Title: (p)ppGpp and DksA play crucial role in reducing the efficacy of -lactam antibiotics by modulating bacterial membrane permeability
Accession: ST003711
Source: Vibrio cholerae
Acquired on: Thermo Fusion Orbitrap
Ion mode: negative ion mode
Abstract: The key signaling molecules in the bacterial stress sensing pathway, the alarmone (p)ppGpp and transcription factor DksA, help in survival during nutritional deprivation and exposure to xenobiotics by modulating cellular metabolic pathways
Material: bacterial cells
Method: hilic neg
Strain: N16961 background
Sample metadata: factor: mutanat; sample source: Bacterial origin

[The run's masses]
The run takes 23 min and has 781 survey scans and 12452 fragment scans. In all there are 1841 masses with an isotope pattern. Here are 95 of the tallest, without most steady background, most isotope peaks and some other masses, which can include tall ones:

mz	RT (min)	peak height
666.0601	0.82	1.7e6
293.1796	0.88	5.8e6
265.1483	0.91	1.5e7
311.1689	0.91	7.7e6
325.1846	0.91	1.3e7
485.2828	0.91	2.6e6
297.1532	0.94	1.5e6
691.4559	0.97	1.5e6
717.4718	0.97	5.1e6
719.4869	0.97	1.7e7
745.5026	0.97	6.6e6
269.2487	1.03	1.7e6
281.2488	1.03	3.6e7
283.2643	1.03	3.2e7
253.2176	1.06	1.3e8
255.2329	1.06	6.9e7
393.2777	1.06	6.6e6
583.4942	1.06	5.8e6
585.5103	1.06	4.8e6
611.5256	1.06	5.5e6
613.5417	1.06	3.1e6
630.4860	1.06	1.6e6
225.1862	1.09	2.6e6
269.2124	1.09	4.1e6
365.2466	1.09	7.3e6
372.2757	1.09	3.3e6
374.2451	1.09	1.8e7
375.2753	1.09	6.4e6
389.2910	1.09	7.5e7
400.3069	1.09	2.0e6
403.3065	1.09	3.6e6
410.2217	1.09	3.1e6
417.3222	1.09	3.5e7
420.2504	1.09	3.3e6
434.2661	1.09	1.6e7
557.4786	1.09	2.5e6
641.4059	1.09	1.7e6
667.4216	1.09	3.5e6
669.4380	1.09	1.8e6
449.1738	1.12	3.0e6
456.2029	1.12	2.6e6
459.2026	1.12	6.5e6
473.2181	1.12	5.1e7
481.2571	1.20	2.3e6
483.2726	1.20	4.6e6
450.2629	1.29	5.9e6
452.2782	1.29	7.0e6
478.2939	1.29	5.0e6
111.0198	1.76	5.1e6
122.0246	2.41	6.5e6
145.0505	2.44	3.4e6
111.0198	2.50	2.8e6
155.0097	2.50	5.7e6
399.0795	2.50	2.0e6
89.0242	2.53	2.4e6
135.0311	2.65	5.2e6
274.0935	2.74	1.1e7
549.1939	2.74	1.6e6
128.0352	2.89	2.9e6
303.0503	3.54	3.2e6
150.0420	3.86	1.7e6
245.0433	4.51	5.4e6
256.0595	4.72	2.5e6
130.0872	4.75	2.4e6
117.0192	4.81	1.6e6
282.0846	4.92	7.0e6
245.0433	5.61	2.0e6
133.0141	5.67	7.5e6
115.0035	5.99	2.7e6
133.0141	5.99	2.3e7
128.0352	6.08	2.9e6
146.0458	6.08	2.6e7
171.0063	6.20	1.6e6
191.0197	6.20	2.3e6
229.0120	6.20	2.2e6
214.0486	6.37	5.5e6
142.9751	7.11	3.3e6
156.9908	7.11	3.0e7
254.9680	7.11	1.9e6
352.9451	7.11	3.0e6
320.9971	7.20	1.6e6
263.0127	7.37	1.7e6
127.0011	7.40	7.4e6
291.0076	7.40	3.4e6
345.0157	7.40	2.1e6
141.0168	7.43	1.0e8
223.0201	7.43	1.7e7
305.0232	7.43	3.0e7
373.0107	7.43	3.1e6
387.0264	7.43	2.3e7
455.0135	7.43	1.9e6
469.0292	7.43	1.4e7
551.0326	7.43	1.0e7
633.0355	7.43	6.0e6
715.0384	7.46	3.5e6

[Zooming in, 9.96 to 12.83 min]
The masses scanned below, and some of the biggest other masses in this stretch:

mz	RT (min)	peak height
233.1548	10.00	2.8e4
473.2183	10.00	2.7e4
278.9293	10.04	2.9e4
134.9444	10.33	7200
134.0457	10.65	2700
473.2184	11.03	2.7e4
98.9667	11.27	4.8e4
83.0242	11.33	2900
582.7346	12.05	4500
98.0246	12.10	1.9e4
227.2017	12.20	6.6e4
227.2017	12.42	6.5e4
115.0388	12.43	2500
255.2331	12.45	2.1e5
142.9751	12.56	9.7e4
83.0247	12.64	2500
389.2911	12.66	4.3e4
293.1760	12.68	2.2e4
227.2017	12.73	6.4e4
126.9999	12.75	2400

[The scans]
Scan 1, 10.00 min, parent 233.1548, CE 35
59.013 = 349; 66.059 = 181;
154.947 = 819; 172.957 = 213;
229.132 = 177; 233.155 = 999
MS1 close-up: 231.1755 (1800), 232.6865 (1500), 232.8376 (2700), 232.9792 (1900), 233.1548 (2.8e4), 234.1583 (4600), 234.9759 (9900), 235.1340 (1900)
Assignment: Best ion formula, uncertain: C15H21O2-. Some main peaks are unassigned, so the spectrum may be mixed.

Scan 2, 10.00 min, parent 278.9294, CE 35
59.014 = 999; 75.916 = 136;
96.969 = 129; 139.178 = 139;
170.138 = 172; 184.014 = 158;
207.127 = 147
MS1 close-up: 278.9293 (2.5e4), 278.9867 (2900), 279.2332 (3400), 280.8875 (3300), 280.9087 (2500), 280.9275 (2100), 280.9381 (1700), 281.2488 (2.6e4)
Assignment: Probably not a sample metabolite as such: salt cluster ion, C4H6O8ClNaK-. A better scan would help confirm this. Estimated probability 0.94.

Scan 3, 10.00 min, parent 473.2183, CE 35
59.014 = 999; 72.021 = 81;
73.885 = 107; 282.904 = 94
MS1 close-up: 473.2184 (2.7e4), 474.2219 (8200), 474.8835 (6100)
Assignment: Best ion formula, uncertain: C26H33O8-. Estimated probability 0.64.
Peaks: 59.014 = C2H3O2-

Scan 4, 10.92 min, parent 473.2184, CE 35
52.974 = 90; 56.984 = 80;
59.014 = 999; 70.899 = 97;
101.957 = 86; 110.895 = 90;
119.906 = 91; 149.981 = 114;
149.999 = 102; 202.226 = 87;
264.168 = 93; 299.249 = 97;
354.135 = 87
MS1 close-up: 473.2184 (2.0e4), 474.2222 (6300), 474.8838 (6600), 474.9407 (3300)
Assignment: Best ion formula, uncertain: C26H33O8-. Estimated probability 0.54.
Peaks: 59.014 = C2H3O2-

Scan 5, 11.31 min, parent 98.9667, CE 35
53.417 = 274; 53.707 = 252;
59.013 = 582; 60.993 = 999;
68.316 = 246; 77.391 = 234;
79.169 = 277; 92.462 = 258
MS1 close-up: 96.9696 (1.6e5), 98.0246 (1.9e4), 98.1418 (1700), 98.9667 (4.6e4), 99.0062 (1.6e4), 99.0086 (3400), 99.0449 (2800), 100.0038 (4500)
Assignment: Best ion formula, uncertain: CH2ClO3-. What was isolated is the M+2 isotope of that ion.

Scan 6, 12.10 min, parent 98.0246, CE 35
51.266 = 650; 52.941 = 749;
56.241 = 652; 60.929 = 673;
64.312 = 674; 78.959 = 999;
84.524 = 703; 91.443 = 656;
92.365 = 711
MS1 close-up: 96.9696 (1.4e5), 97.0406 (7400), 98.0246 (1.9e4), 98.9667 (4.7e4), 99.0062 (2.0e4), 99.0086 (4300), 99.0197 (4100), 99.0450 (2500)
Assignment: Best ion formula, uncertain: C4H4NO2-. Some main peaks are unassigned, so the spectrum may be mixed.

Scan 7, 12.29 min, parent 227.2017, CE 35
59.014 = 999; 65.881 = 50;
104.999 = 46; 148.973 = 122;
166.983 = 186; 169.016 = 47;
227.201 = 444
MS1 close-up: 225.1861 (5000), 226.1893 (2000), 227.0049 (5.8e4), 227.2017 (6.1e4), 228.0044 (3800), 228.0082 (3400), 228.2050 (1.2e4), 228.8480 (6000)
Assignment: Ion C14H27O2-, likely [M-H]- of C14H28O2; structure open. Estimated probability 0.94.
Peaks: 59.014 = C2H3O2- (loss of C12H24); 227.201 = C14H27O2- precursor
Chance of each structure for C14H28O2 [M-H]-: 11% Dodecyl acetate, CCCCCCCCCCCCOC(C)=O; 10% Myristic acid, CCCCCCCCCCCCCC(=O)O; 79% none of these

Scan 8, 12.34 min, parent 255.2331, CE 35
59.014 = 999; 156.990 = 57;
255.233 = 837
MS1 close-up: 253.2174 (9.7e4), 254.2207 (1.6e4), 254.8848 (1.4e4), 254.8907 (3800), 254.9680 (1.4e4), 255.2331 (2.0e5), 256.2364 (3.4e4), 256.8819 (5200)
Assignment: Ion C16H31O2-, likely [M-H]- of C16H32O2; structure open. Estimated probability 0.94.
Peaks: 59.014 = C2H3O2- (loss of C14H28); 255.233 = C16H31O2- precursor

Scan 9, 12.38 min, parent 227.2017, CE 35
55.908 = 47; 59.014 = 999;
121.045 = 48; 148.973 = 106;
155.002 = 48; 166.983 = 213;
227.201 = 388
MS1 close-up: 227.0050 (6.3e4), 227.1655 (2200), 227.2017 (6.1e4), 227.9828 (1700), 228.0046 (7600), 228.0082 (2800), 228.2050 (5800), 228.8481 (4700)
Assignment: Ion C14H27O2-, likely [M-H]- of C14H28O2; structure open. Estimated probability 0.94.
Peaks: 59.014 = C2H3O2- (loss of C12H24); 227.201 = C14H27O2- precursor
Chance of each structure for C14H28O2 [M-H]-: 11% Dodecyl acetate, CCCCCCCCCCCCOC(C)=O; 10% Myristic acid, CCCCCCCCCCCCCC(=O)O; 79% none of these

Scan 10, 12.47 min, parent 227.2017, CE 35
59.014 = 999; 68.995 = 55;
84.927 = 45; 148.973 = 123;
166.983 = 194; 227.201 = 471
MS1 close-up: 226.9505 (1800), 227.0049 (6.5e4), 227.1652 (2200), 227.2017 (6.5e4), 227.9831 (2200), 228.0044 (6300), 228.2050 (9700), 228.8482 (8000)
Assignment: Ion C14H27O2-, likely [M-H]- of C14H28O2; structure open. Estimated probability 0.94.
Peaks: 59.014 = C2H3O2- (loss of C12H24); 227.201 = C14H27O2- precursor
Chance of each structure for C14H28O2 [M-H]-: 11% Dodecyl acetate, CCCCCCCCCCCCOC(C)=O; 10% Myristic acid, CCCCCCCCCCCCCC(=O)O; 79% none of these

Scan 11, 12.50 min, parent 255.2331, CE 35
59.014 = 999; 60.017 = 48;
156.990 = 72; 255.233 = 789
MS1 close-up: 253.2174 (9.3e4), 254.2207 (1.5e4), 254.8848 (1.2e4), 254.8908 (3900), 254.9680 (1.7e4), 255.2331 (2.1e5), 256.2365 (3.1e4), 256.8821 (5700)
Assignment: Ion C16H31O2-, likely [M-H]- of C16H32O2; structure open. Estimated probability 0.94.
Peaks: 59.014 = C2H3O2- (loss of C14H28); 255.233 = C16H31O2- precursor

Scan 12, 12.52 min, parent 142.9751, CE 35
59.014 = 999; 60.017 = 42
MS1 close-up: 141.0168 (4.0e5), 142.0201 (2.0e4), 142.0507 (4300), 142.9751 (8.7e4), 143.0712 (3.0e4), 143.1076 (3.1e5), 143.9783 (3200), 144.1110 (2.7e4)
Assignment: Composition C2H4ClO5-; not identified further. This ion alone may not settle the call. Estimated probability 0.90.

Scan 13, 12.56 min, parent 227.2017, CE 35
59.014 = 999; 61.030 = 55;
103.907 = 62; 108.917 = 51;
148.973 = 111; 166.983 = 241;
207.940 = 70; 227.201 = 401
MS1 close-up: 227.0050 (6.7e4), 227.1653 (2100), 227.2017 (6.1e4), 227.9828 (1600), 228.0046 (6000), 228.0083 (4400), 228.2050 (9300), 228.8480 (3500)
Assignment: Ion C14H27O2-, likely [M-H]- of C14H28O2; structure open. Estimated probability 0.93.
Peaks: 59.014 = C2H3O2- (loss of C12H24); 227.201 = C14H27O2- precursor
Chance of each structure for C14H28O2 [M-H]-: 11% Dodecyl acetate, CCCCCCCCCCCCOC(C)=O; 10% Myristic acid, CCCCCCCCCCCCCC(=O)O; 79% none of these

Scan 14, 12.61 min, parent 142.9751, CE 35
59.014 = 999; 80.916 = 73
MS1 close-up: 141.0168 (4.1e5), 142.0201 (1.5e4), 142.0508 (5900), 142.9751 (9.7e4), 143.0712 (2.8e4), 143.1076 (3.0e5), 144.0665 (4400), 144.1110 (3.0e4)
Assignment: Composition C2H4ClO5-; not identified further. This ion alone may not settle the call. Estimated probability 0.90.

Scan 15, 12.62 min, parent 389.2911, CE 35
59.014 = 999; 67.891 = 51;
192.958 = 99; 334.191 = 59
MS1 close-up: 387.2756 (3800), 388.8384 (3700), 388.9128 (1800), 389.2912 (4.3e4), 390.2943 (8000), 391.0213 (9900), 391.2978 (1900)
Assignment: Composition C21H41O6-; not identified further. Estimated probability 0.96.
Peaks: 59.014 = C2H3O2-

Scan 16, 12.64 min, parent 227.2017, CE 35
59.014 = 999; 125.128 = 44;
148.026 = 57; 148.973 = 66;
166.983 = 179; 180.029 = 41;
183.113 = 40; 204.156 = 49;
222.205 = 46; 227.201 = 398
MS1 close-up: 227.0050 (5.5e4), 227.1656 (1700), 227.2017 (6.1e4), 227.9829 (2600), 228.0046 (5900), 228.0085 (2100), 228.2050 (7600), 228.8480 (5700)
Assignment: Ion C14H27O2-, likely [M-H]- of C14H28O2; structure open. Estimated probability 0.93. Likely class: Fatty Acyls.
Peaks: 59.014 = C2H3O2- (loss of C12H24); 227.201 = C14H27O2- precursor
Chance of each structure for C14H28O2 [M-H]-: 11% Dodecyl acetate, CCCCCCCCCCCCOC(C)=O; 10% Myristic acid, CCCCCCCCCCCCCC(=O)O; 79% none of these

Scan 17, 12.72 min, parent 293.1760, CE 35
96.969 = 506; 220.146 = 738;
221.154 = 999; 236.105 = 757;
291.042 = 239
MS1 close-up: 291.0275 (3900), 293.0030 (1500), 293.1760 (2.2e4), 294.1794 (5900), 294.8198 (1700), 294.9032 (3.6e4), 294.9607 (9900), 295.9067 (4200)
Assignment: Composition C17H25O4-; not identified further. Estimated probability 1.00.
Peaks: 220.146 = C14H20O2-•; 221.154 = C14H21O2- (loss of C3H4O2); 236.105 = C13H16O4-•

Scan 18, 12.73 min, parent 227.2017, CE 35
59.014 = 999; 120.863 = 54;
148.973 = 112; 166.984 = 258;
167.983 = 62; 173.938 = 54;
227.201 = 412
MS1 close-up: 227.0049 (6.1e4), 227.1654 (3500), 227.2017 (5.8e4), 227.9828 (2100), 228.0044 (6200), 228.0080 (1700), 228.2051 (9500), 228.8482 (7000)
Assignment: Ion C14H27O2-, likely [M-H]- of C14H28O2; structure open. Estimated probability 0.94.
Peaks: 59.014 = C2H3O2- (loss of C12H24); 227.201 = C14H27O2- precursor
Chance of each structure for C14H28O2 [M-H]-: 11% Dodecyl acetate, CCCCCCCCCCCCOC(C)=O; 10% Myristic acid, CCCCCCCCCCCCCC(=O)O; 79% none of these

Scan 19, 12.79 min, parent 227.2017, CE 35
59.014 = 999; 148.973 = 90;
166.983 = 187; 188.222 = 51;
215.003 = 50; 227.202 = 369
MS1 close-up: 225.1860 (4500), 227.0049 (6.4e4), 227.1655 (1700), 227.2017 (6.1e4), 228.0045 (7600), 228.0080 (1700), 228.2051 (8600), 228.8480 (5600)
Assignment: Ion C14H27O2-, likely [M-H]- of C14H28O2; structure open. Estimated probability 0.94. Likely class: Fatty Acyls.
Peaks: 59.014 = C2H3O2- (loss of C12H24); 227.202 = C14H27O2- precursor
Chance of each structure for C14H28O2 [M-H]-: 11% Dodecyl acetate, CCCCCCCCCCCCOC(C)=O; 10% Myristic acid, CCCCCCCCCCCCCC(=O)O; 79% none of these

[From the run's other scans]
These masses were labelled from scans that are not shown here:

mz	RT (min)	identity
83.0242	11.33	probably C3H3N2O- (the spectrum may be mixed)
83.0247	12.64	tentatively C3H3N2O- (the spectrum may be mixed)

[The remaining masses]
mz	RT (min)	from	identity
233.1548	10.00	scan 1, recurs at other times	tentatively C15H21O2- (the spectrum may be mixed) (perhaps background, or a peak's tail)
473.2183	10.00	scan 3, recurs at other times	tentatively C26H33O8- (perhaps background, or a peak's tail)
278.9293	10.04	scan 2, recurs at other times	probably a salt cluster ion (perhaps background, or a peak's tail)
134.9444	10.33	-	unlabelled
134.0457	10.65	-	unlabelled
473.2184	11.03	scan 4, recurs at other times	tentatively C26H33O8- (perhaps background, or a peak's tail)
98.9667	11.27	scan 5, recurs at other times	perhaps an isotope peak of CH2ClO3- (perhaps background, or a peak's tail)
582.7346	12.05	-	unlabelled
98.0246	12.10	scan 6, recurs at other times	tentatively C4H4NO2- (the spectrum may be mixed) (perhaps background, or a peak's tail)
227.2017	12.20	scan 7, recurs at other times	probably C14H28O2 [M-H]- (perhaps background, or a peak's tail)
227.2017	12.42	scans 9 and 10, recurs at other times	probably C14H28O2 [M-H]- (perhaps background, or a peak's tail)
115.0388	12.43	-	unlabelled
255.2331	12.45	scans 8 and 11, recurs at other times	probably C16H32O2 [M-H]- (perhaps background, or a peak's tail)
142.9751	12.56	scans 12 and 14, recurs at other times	probably C2H4ClO5- (perhaps background, or a peak's tail)
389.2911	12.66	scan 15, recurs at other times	C21H41O6- (perhaps background, or a peak's tail)
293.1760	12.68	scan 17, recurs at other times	C17H25O4- (perhaps background, or a peak's tail)
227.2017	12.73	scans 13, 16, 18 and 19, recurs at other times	probably C14H28O2 [M-H]- (perhaps background, or a peak's tail)
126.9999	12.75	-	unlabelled